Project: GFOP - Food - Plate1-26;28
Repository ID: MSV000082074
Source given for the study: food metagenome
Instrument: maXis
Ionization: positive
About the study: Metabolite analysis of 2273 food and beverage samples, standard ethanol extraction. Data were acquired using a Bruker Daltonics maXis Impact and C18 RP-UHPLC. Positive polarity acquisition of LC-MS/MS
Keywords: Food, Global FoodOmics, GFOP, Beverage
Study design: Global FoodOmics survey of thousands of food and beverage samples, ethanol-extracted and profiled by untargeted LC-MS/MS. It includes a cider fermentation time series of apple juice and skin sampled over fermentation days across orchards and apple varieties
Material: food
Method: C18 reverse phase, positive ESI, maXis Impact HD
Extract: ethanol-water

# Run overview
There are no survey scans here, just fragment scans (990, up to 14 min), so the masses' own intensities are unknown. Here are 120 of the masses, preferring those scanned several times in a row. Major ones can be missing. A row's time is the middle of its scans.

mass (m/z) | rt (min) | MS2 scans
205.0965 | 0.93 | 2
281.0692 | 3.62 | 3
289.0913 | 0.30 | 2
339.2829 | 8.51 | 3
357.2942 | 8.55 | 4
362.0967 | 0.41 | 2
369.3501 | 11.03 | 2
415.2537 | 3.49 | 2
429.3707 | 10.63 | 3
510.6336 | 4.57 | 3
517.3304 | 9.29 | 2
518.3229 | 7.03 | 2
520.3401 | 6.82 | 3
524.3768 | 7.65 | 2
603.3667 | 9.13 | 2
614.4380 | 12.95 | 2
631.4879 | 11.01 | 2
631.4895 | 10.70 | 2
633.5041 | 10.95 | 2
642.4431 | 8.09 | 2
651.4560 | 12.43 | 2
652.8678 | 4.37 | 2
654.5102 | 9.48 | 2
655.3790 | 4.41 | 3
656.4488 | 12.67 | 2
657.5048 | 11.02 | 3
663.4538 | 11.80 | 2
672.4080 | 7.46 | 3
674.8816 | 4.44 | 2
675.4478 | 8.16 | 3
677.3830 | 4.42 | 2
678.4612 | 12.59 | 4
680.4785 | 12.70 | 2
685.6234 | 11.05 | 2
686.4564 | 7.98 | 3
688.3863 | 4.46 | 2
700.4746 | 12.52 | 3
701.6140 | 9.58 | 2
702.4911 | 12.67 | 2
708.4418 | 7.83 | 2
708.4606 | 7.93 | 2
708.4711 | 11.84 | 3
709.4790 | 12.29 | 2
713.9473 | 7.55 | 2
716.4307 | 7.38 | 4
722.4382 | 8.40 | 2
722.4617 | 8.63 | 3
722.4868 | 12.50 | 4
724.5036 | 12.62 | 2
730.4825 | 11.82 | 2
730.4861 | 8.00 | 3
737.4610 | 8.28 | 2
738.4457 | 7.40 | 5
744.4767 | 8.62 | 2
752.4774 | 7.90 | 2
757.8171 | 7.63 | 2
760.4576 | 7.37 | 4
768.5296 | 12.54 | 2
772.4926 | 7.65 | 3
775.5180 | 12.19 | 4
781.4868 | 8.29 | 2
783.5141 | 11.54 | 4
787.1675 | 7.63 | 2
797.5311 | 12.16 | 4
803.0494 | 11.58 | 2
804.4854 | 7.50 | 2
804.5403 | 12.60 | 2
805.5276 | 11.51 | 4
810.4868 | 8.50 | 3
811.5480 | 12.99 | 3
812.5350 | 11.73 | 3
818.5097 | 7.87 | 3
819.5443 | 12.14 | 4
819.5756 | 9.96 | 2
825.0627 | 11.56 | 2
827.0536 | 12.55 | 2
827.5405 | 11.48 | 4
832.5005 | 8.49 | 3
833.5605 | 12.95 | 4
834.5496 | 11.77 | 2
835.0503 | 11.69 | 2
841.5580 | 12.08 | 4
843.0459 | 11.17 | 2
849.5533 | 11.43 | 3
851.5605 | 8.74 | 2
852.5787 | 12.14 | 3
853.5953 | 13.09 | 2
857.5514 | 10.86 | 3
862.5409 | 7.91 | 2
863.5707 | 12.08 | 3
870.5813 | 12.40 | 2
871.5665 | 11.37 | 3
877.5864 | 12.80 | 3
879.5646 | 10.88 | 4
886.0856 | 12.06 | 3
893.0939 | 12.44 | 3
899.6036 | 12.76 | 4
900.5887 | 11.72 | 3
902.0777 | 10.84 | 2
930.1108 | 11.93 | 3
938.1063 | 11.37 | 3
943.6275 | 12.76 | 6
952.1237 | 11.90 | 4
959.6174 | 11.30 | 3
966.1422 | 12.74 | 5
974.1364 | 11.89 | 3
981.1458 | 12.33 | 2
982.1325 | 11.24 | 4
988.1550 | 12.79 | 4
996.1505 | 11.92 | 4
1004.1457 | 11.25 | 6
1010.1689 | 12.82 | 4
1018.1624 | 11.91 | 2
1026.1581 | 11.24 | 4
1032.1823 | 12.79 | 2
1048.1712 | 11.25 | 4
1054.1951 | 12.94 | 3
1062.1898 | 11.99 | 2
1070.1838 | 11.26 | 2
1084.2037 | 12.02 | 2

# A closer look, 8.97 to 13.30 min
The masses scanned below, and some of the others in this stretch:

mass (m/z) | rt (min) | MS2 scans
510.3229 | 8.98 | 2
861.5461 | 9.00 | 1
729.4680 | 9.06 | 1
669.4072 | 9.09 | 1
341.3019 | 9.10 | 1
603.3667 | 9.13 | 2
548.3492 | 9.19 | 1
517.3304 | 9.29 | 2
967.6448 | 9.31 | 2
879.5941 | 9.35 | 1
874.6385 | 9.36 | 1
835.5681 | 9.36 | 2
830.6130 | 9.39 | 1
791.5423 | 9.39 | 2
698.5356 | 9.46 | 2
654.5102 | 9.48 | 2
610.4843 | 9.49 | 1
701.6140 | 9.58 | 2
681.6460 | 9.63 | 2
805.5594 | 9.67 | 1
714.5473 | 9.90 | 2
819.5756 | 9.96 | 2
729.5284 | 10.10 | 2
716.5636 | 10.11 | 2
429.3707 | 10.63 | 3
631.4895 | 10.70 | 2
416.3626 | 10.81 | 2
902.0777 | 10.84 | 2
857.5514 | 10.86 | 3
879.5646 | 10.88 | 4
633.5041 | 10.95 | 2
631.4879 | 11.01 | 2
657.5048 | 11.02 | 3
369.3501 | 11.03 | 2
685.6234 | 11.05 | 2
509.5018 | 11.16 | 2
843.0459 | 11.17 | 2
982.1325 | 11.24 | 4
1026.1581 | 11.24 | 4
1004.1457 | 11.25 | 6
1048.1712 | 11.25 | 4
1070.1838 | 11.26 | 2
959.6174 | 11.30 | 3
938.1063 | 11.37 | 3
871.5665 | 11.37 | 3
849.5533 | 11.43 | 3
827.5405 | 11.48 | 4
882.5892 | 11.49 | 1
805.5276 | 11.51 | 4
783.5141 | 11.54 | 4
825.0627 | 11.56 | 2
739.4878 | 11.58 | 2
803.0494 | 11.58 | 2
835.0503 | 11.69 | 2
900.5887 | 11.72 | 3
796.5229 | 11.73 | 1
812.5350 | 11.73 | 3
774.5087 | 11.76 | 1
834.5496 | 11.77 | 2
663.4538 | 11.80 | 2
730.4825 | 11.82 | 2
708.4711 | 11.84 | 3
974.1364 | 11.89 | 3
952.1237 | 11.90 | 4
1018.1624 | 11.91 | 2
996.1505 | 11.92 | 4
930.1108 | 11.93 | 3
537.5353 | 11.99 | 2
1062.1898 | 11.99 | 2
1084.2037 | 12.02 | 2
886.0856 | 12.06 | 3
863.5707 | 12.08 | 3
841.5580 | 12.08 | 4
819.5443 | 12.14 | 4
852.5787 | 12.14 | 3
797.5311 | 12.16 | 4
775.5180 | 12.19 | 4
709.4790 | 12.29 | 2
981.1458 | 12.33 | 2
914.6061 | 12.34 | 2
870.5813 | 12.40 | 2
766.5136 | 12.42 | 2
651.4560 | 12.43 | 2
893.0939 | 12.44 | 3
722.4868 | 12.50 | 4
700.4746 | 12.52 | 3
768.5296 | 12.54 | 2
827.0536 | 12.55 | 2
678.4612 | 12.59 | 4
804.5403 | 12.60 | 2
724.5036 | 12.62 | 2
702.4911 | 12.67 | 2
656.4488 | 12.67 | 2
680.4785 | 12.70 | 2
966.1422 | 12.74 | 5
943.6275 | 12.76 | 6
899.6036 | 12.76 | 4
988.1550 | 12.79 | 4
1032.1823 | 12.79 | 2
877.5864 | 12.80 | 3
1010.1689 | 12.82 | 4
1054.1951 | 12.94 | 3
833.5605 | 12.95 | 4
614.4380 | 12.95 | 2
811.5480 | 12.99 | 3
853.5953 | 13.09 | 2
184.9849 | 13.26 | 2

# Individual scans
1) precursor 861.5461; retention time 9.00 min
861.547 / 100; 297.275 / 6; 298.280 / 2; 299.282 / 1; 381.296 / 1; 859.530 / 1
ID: Ion C45H82O13P+, likely [M+H]+ of C45H81O13P; structure open. A better scan would help confirm this.
Peak assignments: m/z 297.275 C19H37O2+; m/z 381.296 C23H41O4+; m/z 861.547 C45H82O13P+ (precursor)

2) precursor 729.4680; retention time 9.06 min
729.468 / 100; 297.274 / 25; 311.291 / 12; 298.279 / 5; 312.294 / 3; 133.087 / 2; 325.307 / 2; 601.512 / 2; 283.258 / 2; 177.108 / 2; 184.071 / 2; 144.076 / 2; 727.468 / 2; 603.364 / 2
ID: Ion formula probably C39H70O10P+. This ion alone may not settle the call.

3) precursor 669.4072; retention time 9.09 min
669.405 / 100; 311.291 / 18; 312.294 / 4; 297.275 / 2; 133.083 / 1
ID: Ion formula probably C34H63NaO9P+. This ion alone may not settle the call.

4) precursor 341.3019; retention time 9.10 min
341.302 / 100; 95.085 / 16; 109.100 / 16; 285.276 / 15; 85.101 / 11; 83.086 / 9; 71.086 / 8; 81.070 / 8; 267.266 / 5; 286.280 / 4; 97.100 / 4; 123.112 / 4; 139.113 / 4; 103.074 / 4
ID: Likely the lipid MG 18:0 (C21H42O4, [M+H-H2O]+).
Peak assignments: m/z 71.086 C5H11+; m/z 81.070 C6H9+; m/z 83.086 C6H11+; m/z 85.101 C6H13+; m/z 95.085 C7H11+; m/z 97.100 C7H13+; m/z 103.074 C5H11O2+; m/z 109.100 C8H13+; m/z 139.113 C9H15O+; m/z 267.266 C18H35O+ (loss of C3H6O2); m/z 285.276 C18H37O2+ (loss of C3H4O); m/z 341.302 C21H41O3+ (precursor)

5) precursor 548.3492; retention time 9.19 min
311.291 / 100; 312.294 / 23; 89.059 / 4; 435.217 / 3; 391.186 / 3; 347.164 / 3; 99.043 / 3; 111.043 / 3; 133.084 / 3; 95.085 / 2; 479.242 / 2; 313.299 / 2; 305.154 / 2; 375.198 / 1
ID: Candidate ion formulas, none certain: C31H51NO5P+ 0.08.

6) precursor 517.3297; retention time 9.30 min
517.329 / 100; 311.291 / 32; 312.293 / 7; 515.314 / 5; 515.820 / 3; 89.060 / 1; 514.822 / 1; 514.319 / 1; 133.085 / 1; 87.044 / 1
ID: Candidate ion formulas, none certain: C27H50O7P+ 0.21.

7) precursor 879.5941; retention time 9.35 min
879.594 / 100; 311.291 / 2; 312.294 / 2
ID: Ion formula probably C44H88NaO15+. This ion alone may not settle the call.

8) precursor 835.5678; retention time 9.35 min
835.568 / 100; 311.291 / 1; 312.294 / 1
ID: Tentatively CCCCCCCCCCCCCCCCCC(=O)OCCOCCOCCOCCOCCOCCOCCOCCOCCOCCOCCOCCO or a related isomer (C42H84O14, [M+Na]+). Class: Fatty Acyls. This ion alone may not settle the call.
Peak assignments: m/z 311.291 C20H39O2+; m/z 835.568 C42H84NaO14+ (precursor)

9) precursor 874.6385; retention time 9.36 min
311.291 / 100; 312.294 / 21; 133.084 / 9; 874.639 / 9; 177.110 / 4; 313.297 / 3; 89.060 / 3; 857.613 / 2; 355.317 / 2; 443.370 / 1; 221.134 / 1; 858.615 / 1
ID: Ion C44H92NO15+, likely [M+NH4]+ of C44H88O15; structure open. A better scan would help confirm this.
Peak assignments: m/z 311.291 C20H39O2+; m/z 874.639 C44H92NO15+ (precursor)
Structure candidates for C44H88O15 [M+NH4]+, most likely first: CCCCCCCCCCCCCCCCCC(=O)OCCOCCOCCOCCOCCOCCOCCOCCOCCOCCOCCOCCOCCO (in silico), p=0.16; none of these, p=0.84

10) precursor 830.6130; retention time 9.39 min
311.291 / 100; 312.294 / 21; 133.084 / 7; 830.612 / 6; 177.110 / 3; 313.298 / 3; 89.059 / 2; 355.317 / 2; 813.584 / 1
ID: Appears at about the same time as scan 8, and together they fit one molecule, C42H84O14, as [M+Na]+ there and [M+NH4]+ here. [M+NH4]+ of C42H84O14; probably CCCCCCCCCCCCCCCCCC(=O)OCCOCCOCCOCCOCCOCCOCCOCCOCCOCCOCCOCCO or a near isomer.
Peak assignments: m/z 133.084 C6H13O3+; m/z 311.291 C20H39O2+; m/z 830.612 C42H88NO14+ (precursor)

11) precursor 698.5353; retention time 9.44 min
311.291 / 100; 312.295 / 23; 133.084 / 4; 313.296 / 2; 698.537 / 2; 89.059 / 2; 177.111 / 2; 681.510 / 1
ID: [M+NH4]+ of C36H72O11; probably CCCCCCCCCCCCCCCCCC(=O)OCCOCCOCCOCCOCCOCCOCCOCCOCCO or a near isomer.
Peak assignments: m/z 133.084 C6H13O3+; m/z 311.291 C20H39O2+; m/z 698.537 C36H76NO11+ (precursor)

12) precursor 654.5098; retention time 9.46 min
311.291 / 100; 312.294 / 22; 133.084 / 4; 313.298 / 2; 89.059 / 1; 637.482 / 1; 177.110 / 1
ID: [M+NH4]+ of C34H68O10; probably CCCCCCCCCCCCCCCCCC(=O)OCCOCCOCCOCCOCCOCCOCCOCCO or a near isomer.
Peak assignments: m/z 311.291 C20H39O2+

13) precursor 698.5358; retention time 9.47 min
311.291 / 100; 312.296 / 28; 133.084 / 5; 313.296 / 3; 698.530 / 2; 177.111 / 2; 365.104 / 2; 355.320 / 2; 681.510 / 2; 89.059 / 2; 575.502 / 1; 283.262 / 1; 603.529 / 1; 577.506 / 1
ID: Composition C36H76NO11+; not identified further. A better scan would help confirm this. Some main peaks are unassigned, so the spectrum may be mixed.

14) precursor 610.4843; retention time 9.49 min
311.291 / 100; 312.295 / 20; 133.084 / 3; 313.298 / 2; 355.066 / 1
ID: Tentatively CCCCCCCCCCCCCCCCCC(=O)OCCOCCOCCOCCOCCOCCOCCO or a related isomer (C32H64O9, [M+NH4]+).
Peak assignments: m/z 311.291 C20H39O2+

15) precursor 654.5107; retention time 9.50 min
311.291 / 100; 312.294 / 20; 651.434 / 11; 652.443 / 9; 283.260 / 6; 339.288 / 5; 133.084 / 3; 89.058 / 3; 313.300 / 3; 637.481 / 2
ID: [M+NH4]+ of C34H68O10; probably CCCCCCCCCCCCCCCCCC(=O)OCCOCCOCCOCCOCCOCCOCCOCCO or a near isomer.
Peak assignments: m/z 283.260 C18H35O2+; m/z 311.291 C20H39O2+; m/z 339.288 C21H39O3+

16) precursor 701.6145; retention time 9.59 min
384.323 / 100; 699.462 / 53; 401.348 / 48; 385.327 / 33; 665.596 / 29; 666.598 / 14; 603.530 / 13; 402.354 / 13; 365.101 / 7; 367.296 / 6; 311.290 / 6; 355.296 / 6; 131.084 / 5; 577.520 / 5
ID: Ion formula probably C44H81N2O4+. Class: Fatty Acyls.
Peak assignments: m/z 577.520 C37H69O4+ (loss of C7H12N2); m/z 603.530 C39H71O4+ (loss of C5H10N2); m/z 665.596 C44H77N2O2+ (loss of 2 H2O)
Structure candidates for C44H80N2O4 [M+H]+, most likely first: CCCCCCC(O)CCCCCCCCCCC(=O)NCc1cccc(CNC(=O)CCCCCCCCCCC(O)CCCCCC)c1, p=0.28; CCCCCCC(O)CCCCCCCCCCC(=O)NCc1ccc(CNC(=O)CCCCCCCCCCC(O)CCCCCC)cc1, p=0.17; CCCCCCCC(O)CCCCCCCCCC(=O)NCc1cccc(CNC(=O)CCCCCCCCCC(O)CCCCCCC)c1, p=0.03; none of these, p=0.52

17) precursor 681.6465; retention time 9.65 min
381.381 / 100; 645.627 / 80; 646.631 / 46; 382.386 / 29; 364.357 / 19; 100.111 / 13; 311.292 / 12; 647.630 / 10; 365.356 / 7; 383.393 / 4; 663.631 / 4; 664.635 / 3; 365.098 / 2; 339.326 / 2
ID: Tentatively CCCCCCC(O)CCCCCCCCCCC(=O)NCCCCCCNC(=O)CCCCCCCCCCC(O)CCCCCC or a related isomer (C42H84N2O4, [M+H]+). Class: Fatty Acyls.
Peak assignments: m/z 100.111 C6H14N+; m/z 311.292 C20H39O2+; m/z 364.357 C24H46NO+; m/z 365.356 C23H45N2O+; m/z 381.381 C24H49N2O+; m/z 645.627 C42H81N2O2+ (loss of 2 H2O)

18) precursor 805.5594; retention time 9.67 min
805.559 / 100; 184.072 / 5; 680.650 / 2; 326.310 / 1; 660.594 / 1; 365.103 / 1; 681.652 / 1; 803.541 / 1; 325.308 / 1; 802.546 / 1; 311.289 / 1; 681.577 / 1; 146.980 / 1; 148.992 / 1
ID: Ion formula probably C46H79NO8P+. The selected precursor is its M+1 isotope peak.

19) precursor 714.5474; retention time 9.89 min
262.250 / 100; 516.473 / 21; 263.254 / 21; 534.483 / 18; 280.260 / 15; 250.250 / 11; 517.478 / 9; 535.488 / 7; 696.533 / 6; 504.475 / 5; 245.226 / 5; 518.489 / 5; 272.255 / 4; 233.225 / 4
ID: Tentatively the lipid HexCer 34:2;O3 (C40H75NO9, [M+H]+).
Peak assignments: m/z 233.225 C17H29+; m/z 245.226 C18H29+; m/z 250.250 C17H32N+; m/z 262.250 C18H32N+; m/z 504.475 C33H62NO2+; m/z 518.489 C34H64NO2+ (loss of C6H12O7); m/z 534.483 C34H64NO3+ (loss of C6H12O6); m/z 696.533 C40H74NO8+ (loss of H2O)

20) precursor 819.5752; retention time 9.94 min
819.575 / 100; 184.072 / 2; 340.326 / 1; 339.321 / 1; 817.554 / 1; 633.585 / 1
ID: Ion formula probably C47H81NO8P+. The selected precursor is its M+1 isotope peak.

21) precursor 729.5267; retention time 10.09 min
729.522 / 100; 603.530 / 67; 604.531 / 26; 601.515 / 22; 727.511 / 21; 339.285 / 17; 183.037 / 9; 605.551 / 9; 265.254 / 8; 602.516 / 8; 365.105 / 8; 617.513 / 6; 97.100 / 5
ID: Candidate ion formulas, none certain: C42H74NaO8+ 0.22. Fragments with one fitting formula: 97.100 C7H13+.

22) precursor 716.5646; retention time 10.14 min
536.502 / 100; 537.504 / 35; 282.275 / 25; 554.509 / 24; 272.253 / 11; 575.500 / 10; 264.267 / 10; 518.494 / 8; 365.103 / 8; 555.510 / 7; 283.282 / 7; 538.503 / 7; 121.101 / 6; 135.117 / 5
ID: Ion formula probably C40H78NO9+.
Peak assignments: m/z 121.101 C9H13+; m/z 135.117 C10H15+; m/z 264.267 C18H34N+; m/z 518.494 C34H64NO2+ (loss of C6H14O7); m/z 536.502 C34H66NO3+ (loss of C6H12O6); m/z 554.509 C34H68NO4+ (loss of C6H10O5); m/z 575.500 C37H67O4+

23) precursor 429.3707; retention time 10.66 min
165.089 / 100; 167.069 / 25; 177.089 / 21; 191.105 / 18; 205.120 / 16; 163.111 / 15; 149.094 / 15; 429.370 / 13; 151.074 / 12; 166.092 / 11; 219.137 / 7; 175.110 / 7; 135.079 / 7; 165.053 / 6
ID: Ion formula probably C29H49O2+.
Peak assignments: m/z 135.079 C9H11O+; m/z 149.094 C10H13O+; m/z 151.074 C9H11O2+; m/z 163.111 C11H15O+; m/z 165.089 C10H13O2+; m/z 175.110 C12H15O+; m/z 177.089 C11H13O2+; m/z 191.105 C12H15O2+; m/z 205.120 C13H17O2+; m/z 219.137 C14H19O2+; m/z 429.370 C29H49O2+ (precursor)

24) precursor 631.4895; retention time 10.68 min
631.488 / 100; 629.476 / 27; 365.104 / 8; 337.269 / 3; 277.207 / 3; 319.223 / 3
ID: Composition C37H68NaO6+; not identified further. A better scan would help confirm this.

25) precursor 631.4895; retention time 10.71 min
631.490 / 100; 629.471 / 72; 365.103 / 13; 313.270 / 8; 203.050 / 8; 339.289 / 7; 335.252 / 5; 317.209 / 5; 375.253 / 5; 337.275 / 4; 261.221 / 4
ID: Composition C37H68NaO6+; not identified further.

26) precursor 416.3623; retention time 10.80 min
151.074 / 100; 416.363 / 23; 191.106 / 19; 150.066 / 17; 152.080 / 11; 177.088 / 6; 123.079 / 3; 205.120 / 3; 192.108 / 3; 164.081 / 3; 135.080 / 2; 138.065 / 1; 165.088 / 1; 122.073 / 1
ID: Candidate ion formulas, none certain: C26H46N3O+ 0.49.

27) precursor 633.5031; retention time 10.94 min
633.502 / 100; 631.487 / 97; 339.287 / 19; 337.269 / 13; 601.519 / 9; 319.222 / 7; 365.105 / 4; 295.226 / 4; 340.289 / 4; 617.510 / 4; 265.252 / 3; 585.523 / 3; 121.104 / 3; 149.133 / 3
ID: Ion formula probably C37H70NaO6+.

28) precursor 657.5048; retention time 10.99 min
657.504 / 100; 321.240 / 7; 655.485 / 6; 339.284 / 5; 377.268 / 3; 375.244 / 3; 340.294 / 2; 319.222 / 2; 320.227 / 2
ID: Ion C39H70NaO6+, likely [M+Na]+ of C39H70O6; structure open.
Peak assignments: m/z 319.222 C18H32NaO3+; m/z 339.284 C19H40NaO3+; m/z 657.504 C39H70NaO6+ (precursor)

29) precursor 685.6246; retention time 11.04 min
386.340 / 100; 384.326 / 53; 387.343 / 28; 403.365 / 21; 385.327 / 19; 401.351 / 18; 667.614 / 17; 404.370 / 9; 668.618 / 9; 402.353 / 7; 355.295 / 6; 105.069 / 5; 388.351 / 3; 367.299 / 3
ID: Ion formula probably C44H81N2O3+.
Peak assignments: m/z 105.069 C8H9+; m/z 355.295 C20H39N2O3+; m/z 384.326 C26H42NO+; m/z 386.340 C26H44NO+; m/z 401.351 C26H45N2O+; m/z 403.365 C26H47N2O+; m/z 667.614 C44H79N2O2+ (loss of H2O)
Structure candidates for C44H80N2O3 [M+H]+, most likely first: CCCCCCCCCCCCCCCCCC(=O)NCc1cccc(CNC(=O)CCCCCCCCCCC(O)CCCCCC)c1, p=0.26; none of these, p=0.74

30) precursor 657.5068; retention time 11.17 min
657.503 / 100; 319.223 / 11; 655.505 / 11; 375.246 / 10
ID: Ion formula probably C39H70NaO6+.
Peak assignments: m/z 319.223 C18H32NaO3+; m/z 375.246 C21H36NaO4+; m/z 657.503 C39H70NaO6+ (precursor)

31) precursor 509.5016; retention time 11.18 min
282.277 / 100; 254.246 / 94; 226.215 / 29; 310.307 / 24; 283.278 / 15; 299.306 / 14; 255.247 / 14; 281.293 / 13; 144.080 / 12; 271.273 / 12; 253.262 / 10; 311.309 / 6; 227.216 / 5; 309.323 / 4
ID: Tentatively N-[2-(tetradecanoylamino)ethyl]hexadecanamide, CCCCCCCCCCCCCCCC(=O)NCCNC(=O)CCCCCCCCCCCCC or a related isomer (C32H64N2O2, [M+H]+).
Peak assignments: m/z 226.215 C14H28NO+; m/z 253.262 C16H33N2+; m/z 254.246 C16H32NO+; m/z 271.273 C16H35N2O+; m/z 281.293 C18H37N2+; m/z 282.277 C18H36NO+; m/z 299.306 C18H39N2O+; m/z 309.323 C20H41N2+; m/z 310.307 C20H40NO+ (loss of C12H25NO)

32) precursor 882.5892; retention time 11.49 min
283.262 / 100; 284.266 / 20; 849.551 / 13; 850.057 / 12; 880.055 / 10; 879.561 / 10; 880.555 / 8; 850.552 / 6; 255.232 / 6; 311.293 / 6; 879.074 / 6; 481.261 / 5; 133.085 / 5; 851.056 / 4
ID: Ion formula probably C52H83NO8P+. The selected precursor is its M+2 isotope peak.

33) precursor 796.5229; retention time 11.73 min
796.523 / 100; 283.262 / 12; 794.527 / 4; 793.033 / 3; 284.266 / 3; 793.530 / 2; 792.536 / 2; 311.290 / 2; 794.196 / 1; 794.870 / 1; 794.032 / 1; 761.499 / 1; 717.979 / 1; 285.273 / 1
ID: Ion formula probably C45H76NNaO7P+. This ion alone may not settle the call.

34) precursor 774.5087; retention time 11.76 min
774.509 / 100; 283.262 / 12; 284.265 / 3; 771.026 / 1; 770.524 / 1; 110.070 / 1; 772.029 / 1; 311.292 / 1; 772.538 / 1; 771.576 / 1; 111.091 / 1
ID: Ion formula probably C44H73NO8P+. A better scan would help confirm this.
Peak assignments: m/z 283.262 C18H35O2+; m/z 311.292 C20H39O2+; m/z 774.509 C44H73NO8P+ (precursor)

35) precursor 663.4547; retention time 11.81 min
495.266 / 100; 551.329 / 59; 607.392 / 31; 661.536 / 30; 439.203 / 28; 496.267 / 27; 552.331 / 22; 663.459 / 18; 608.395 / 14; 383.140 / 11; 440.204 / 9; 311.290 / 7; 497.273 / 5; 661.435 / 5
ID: Ion formula probably C42H64O4P+. A better scan would help confirm this.
Peak assignments: m/z 383.140 C22H24O4P+; m/z 439.203 C26H32O4P+; m/z 495.266 C30H40O4P+ (loss of C12H24); m/z 551.329 C34H48O4P+ (loss of C8H16); m/z 607.392 C38H56O4P+ (loss of C4H8); m/z 663.459 C42H64O4P+ (precursor)

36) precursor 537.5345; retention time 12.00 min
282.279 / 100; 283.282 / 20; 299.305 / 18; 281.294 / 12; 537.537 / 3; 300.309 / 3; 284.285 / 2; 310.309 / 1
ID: Tentatively N-[2-(hexadecanoylamino)ethyl]hexadecanamide, CCCCCCCCCCCCCCCC(=O)NCCNC(=O)CCCCCCCCCCCCCCC or a related isomer (C34H68N2O2, [M+H]+).
Peak assignments: m/z 281.294 C18H37N2+; m/z 282.279 C18H36NO+; m/z 299.305 C18H39N2O+; m/z 537.537 C34H69N2O2+ (precursor)

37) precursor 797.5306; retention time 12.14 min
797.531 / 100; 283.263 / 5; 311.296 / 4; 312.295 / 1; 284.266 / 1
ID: Ion formula probably C42H79NaO10P+. This ion alone may not settle the call.
Peak assignments: m/z 283.263 C18H35O2+; m/z 311.296 C20H39O2+; m/z 797.531 C42H79NaO10P+ (precursor)

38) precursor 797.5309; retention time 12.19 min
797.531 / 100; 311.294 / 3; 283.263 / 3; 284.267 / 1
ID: Ion formula probably C42H79NaO10P+. This ion alone may not settle the call.
Peak assignments: m/z 283.263 C18H35O2+; m/z 311.294 C20H39O2+; m/z 797.531 C42H79NaO10P+ (precursor)

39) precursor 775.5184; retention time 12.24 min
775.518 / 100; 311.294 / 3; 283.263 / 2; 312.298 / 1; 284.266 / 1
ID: Tentatively the lipid PA 40:4 (C43H77O8P, [M+Na]+). This ion alone may not settle the call.
Peak assignments: m/z 283.263 C18H35O2+; m/z 311.294 C20H39O2+; m/z 775.518 C43H77NaO8P+ (precursor)

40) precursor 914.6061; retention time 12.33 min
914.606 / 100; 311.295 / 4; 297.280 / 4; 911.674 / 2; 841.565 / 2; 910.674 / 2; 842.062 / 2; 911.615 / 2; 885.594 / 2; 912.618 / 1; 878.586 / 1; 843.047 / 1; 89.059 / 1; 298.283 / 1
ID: Losses from the precursor: 2 H2O to 878.586. Fragments with one fitting formula: 89.059 C4H9O2+. Commonly read as 89.059 (polyethylene glycol unit), though other structures fit.

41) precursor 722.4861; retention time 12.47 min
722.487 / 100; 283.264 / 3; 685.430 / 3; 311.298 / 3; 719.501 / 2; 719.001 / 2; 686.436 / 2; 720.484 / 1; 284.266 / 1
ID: Ion formula probably C39H71NaO8P+. The selected precursor is its M+1 isotope peak.

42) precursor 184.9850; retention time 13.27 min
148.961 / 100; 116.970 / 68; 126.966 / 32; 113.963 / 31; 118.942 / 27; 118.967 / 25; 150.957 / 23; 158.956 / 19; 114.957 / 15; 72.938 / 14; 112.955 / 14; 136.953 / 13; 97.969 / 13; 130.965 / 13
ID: Reads as inorganic or metal-containing ion.

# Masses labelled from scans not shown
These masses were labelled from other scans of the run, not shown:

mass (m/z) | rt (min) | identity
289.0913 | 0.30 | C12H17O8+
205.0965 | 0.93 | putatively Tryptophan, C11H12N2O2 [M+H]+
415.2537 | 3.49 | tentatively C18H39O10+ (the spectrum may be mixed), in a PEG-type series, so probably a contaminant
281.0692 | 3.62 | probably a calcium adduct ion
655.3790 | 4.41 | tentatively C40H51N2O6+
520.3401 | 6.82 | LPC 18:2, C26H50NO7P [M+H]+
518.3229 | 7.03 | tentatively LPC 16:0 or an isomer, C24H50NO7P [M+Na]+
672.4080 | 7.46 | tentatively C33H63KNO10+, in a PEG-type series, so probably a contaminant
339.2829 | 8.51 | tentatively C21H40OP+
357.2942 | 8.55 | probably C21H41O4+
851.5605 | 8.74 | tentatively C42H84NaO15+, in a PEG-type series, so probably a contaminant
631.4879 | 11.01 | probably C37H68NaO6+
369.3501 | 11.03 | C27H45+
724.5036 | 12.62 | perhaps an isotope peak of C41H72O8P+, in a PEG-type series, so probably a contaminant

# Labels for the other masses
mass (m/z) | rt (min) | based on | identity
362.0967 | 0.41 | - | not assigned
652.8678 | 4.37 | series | probably an ethoxylated polymer, one of a series 44.026 Da apart in neutral mass
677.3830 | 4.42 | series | probably an ethoxylated polymer, one of a series 44.026 Da apart in neutral mass
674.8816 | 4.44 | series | probably an ethoxylated polymer, one of a series 44.026 Da apart in neutral mass
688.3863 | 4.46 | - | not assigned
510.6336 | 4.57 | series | probably an ethoxylated polymer, one of a series 44.026 Da apart in neutral mass
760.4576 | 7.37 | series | probably an ethoxylated polymer, one of a series 44.026 Da apart in neutral mass
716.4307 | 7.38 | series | probably an ethoxylated polymer, one of a series 44.026 Da apart in neutral mass
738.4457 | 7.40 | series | probably an ethoxylated polymer, one of a series 44.026 Da apart in neutral mass
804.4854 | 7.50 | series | probably an ethoxylated polymer, one of a series 44.026 Da apart in neutral mass
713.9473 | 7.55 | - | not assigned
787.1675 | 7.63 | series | probably an ethoxylated polymer, one of a series 44.026 Da apart in neutral mass
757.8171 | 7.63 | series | probably an ethoxylated polymer, one of a series 44.026 Da apart in neutral mass
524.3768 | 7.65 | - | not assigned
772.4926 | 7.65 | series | probably an ethoxylated polymer, one of a series 44.026 Da apart in neutral mass
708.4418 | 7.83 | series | probably an ethoxylated polymer, one of a series 44.026 Da apart in neutral mass
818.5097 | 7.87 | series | probably an ethoxylated polymer, one of a series 44.026 Da apart in neutral mass
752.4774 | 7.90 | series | probably an ethoxylated polymer, one of a series 44.026 Da apart in neutral mass
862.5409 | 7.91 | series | probably an ethoxylated polymer, one of a series 44.026 Da apart in neutral mass
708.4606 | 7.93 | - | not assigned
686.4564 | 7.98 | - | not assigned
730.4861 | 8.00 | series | probably an ethoxylated polymer, one of a series 44.026 Da apart in neutral mass
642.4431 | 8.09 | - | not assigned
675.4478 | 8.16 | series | probably an ethoxylated polymer, one of a series 44.026 Da apart in neutral mass
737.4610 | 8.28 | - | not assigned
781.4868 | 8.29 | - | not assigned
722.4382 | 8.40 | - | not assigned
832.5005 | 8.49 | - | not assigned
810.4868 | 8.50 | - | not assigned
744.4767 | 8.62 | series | probably an ethoxylated polymer, one of a series 44.026 Da apart in neutral mass
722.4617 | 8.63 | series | probably an ethoxylated polymer, one of a series 44.026 Da apart in neutral mass
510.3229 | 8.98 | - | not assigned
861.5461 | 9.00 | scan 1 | probably C45H81O13P [M+H]+
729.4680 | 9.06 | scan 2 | tentatively C39H70O10P+
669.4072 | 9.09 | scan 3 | tentatively C34H63NaO9P+, in a PEG-type series, so probably a contaminant
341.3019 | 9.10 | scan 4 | likely MG 18:0, C21H42O4 [M+H-H2O]+
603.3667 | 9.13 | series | probably an ethoxylated polymer, one of a series 44.026 Da apart in neutral mass
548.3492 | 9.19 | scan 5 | not assigned
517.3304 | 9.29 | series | probably an ethoxylated polymer, one of a series 44.026 Da apart in neutral mass
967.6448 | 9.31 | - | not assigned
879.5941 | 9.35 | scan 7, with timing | probably [M+Na]+ of the molecule that gives 874.6385 (C44H88O15)
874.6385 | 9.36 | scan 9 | probably C44H88O15 [M+NH4]+
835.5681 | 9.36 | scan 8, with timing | probably [M+Na]+ of the molecule that gives 830.6130 (C42H84O14), usually a lab contaminant
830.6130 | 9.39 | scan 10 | likely CCCCCCCCCCCCCCCCCC(=O)OCCOCCOCCOCCOCCOCCOCCOCCOCCOCCOCCOCCO or an isomer, C42H84O14 [M+NH4]+, usually a lab contaminant
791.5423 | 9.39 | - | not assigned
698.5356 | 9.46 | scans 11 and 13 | likely CCCCCCCCCCCCCCCCCC(=O)OCCOCCOCCOCCOCCOCCOCCOCCOCCO or an isomer, C36H72O11 [M+NH4]+, usually a lab contaminant
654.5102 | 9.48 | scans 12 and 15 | likely CCCCCCCCCCCCCCCCCC(=O)OCCOCCOCCOCCOCCOCCOCCOCCO or an isomer, C34H68O10 [M+NH4]+, usually a lab contaminant
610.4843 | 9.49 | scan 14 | tentatively CCCCCCCCCCCCCCCCCC(=O)OCCOCCOCCOCCOCCOCCOCCO or an isomer, C32H64O9 [M+NH4]+, usually a lab contaminant
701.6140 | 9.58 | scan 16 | tentatively C44H81N2O4+
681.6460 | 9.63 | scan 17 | tentatively CCCCCCC(O)CCCCCCCCCCC(=O)NCCCCCCNC(=O)CCCCCCCCCCC(O)CCCCCC or an isomer, C42H84N2O4 [M+H]+, usually a lab contaminant
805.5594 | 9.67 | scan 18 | perhaps an isotope peak of C46H79NO8P+
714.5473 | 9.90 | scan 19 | tentatively HexCer 34:2;O3, C40H75NO9 [M+H]+
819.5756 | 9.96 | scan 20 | perhaps an isotope peak of C47H81NO8P+
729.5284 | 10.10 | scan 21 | not assigned
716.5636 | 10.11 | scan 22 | tentatively C40H78NO9+
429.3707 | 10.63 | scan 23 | tentatively C29H49O2+
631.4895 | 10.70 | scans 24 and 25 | probably C37H68NaO6+
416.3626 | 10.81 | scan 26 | not assigned
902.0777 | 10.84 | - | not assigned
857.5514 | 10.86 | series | probably an ethoxylated polymer, one of a series 44.026 Da apart in neutral mass
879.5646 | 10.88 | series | probably an ethoxylated polymer, one of a series 44.026 Da apart in neutral mass
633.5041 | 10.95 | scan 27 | tentatively C37H70NaO6+
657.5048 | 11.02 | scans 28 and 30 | probably C39H70O6 [M+Na]+
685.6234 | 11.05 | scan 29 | tentatively C44H81N2O3+
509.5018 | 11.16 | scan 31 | tentatively N-[2-(tetradecanoylamino)ethyl]hexadecanamide or an isomer, C32H64N2O2 [M+H]+, usually a lab contaminant
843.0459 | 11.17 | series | probably an ethoxylated polymer, one of a series 44.026 Da apart in neutral mass
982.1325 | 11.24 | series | probably an ethoxylated polymer, one of a series 44.026 Da apart in neutral mass
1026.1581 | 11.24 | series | probably an ethoxylated polymer, one of a series 44.026 Da apart in neutral mass
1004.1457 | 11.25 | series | probably an ethoxylated polymer, one of a series 44.026 Da apart in neutral mass
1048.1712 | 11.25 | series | probably an ethoxylated polymer, one of a series 44.026 Da apart in neutral mass
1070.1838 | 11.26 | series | probably an ethoxylated polymer, one of a series 44.026 Da apart in neutral mass
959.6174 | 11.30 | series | probably an ethoxylated polymer, one of a series 44.026 Da apart in neutral mass
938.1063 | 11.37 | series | probably an ethoxylated polymer, one of a series 44.026 Da apart in neutral mass
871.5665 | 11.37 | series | probably an ethoxylated polymer, one of a series 44.026 Da apart in neutral mass
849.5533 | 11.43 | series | probably an ethoxylated polymer, one of a series 44.026 Da apart in neutral mass
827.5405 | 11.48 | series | probably an ethoxylated polymer, one of a series 44.026 Da apart in neutral mass
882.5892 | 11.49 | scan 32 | perhaps an isotope peak of C52H83NO8P+
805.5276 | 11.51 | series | probably an ethoxylated polymer, one of a series 44.026 Da apart in neutral mass
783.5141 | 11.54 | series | probably an ethoxylated polymer, one of a series 44.026 Da apart in neutral mass
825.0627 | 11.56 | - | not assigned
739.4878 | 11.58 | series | probably an ethoxylated polymer, one of a series 44.026 Da apart in neutral mass
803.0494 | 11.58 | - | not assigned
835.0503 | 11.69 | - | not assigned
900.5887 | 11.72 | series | probably an ethoxylated polymer, one of a series 44.026 Da apart in neutral mass
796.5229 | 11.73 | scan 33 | tentatively C45H76NNaO7P+, in a PEG-type series, so probably a contaminant
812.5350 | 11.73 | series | probably an ethoxylated polymer, one of a series 44.026 Da apart in neutral mass
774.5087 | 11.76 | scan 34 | tentatively C44H73NO8P+, in a PEG-type series, so probably a contaminant
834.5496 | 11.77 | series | probably an ethoxylated polymer, one of a series 44.026 Da apart in neutral mass
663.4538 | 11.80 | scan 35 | tentatively C42H64O4P+
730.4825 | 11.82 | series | probably an ethoxylated polymer, one of a series 44.026 Da apart in neutral mass
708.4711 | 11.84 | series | probably an ethoxylated polymer, one of a series 44.026 Da apart in neutral mass
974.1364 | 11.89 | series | probably an ethoxylated polymer, one of a series 44.026 Da apart in neutral mass
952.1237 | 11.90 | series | probably an ethoxylated polymer, one of a series 44.026 Da apart in neutral mass
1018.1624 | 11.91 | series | probably an ethoxylated polymer, one of a series 44.026 Da apart in neutral mass
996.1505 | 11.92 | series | probably an ethoxylated polymer, one of a series 44.026 Da apart in neutral mass
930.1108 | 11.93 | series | probably an ethoxylated polymer, one of a series 44.026 Da apart in neutral mass
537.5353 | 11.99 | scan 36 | tentatively N-[2-(hexadecanoylamino)ethyl]hexadecanamide or an isomer, C34H68N2O2 [M+H]+, usually a lab contaminant
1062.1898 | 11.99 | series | probably an ethoxylated polymer, one of a series 44.026 Da apart in neutral mass
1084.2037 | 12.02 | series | probably an ethoxylated polymer, one of a series 44.026 Da apart in neutral mass
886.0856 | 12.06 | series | probably an ethoxylated polymer, one of a series 44.026 Da apart in neutral mass
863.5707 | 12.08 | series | probably an ethoxylated polymer, one of a series 44.026 Da apart in neutral mass
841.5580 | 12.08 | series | probably an ethoxylated polymer, one of a series 44.026 Da apart in neutral mass
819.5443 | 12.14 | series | probably an ethoxylated polymer, one of a series 44.026 Da apart in neutral mass
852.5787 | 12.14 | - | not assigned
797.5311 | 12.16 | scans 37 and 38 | tentatively C42H79NaO10P+, in a PEG-type series, so probably a contaminant
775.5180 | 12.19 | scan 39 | tentatively PA 40:4, C43H77O8P [M+Na]+, though it lies in a PEG-type series
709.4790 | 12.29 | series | probably an ethoxylated polymer, one of a series 44.026 Da apart in neutral mass
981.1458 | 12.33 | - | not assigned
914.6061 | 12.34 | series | probably an ethoxylated polymer, one of a series 44.026 Da apart in neutral mass
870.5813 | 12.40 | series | probably an ethoxylated polymer, one of a series 44.026 Da apart in neutral mass
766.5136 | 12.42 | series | probably an ethoxylated polymer, one of a series 44.026 Da apart in neutral mass
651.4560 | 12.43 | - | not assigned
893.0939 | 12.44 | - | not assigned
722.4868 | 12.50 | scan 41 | perhaps an isotope peak of C39H71NaO8P+, in a PEG-type series, so probably a contaminant
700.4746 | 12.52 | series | probably an ethoxylated polymer, one of a series 44.026 Da apart in neutral mass
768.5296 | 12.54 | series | probably an ethoxylated polymer, one of a series 44.026 Da apart in neutral mass
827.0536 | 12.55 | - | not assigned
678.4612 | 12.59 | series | probably an ethoxylated polymer, one of a series 44.026 Da apart in neutral mass
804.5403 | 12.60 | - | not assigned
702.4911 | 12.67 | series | probably an ethoxylated polymer, one of a series 44.026 Da apart in neutral mass
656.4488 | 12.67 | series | probably an ethoxylated polymer, one of a series 44.026 Da apart in neutral mass
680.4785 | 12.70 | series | probably an ethoxylated polymer, one of a series 44.026 Da apart in neutral mass
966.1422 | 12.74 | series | probably an ethoxylated polymer, one of a series 44.026 Da apart in neutral mass
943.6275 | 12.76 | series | probably an ethoxylated polymer, one of a series 44.026 Da apart in neutral mass
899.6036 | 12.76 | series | probably an ethoxylated polymer, one of a series 44.026 Da apart in neutral mass
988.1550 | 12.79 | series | probably an ethoxylated polymer, one of a series 44.026 Da apart in neutral mass
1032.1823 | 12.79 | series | probably an ethoxylated polymer, one of a series 44.026 Da apart in neutral mass
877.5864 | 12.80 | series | probably an ethoxylated polymer, one of a series 44.026 Da apart in neutral mass
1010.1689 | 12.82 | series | probably an ethoxylated polymer, one of a series 44.026 Da apart in neutral mass
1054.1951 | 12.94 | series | probably an ethoxylated polymer, one of a series 44.026 Da apart in neutral mass
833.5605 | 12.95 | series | probably an ethoxylated polymer, one of a series 44.026 Da apart in neutral mass
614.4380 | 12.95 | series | probably an ethoxylated polymer, one of a series 44.026 Da apart in neutral mass
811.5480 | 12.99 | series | probably an ethoxylated polymer, one of a series 44.026 Da apart in neutral mass
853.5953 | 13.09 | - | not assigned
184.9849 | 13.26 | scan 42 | probably an inorganic or metal-containing ion

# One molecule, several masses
- At 9.36 min, 2 masses probably come from one molecule, C44H88O15: 874.6385 [M+NH4]+ and 879.5941 [M+Na]+.
- At 9.39 min, 2 masses probably come from one molecule, likely CCCCCCCCCCCCCCCCCC(=O)OCCOCCOCCOCCOCCOCCOCCOCCOCCOCCOCCOCCO or an isomer (C42H84O14), usually a lab contaminant: 830.6130 [M+NH4]+ and 835.5681 [M+Na]+.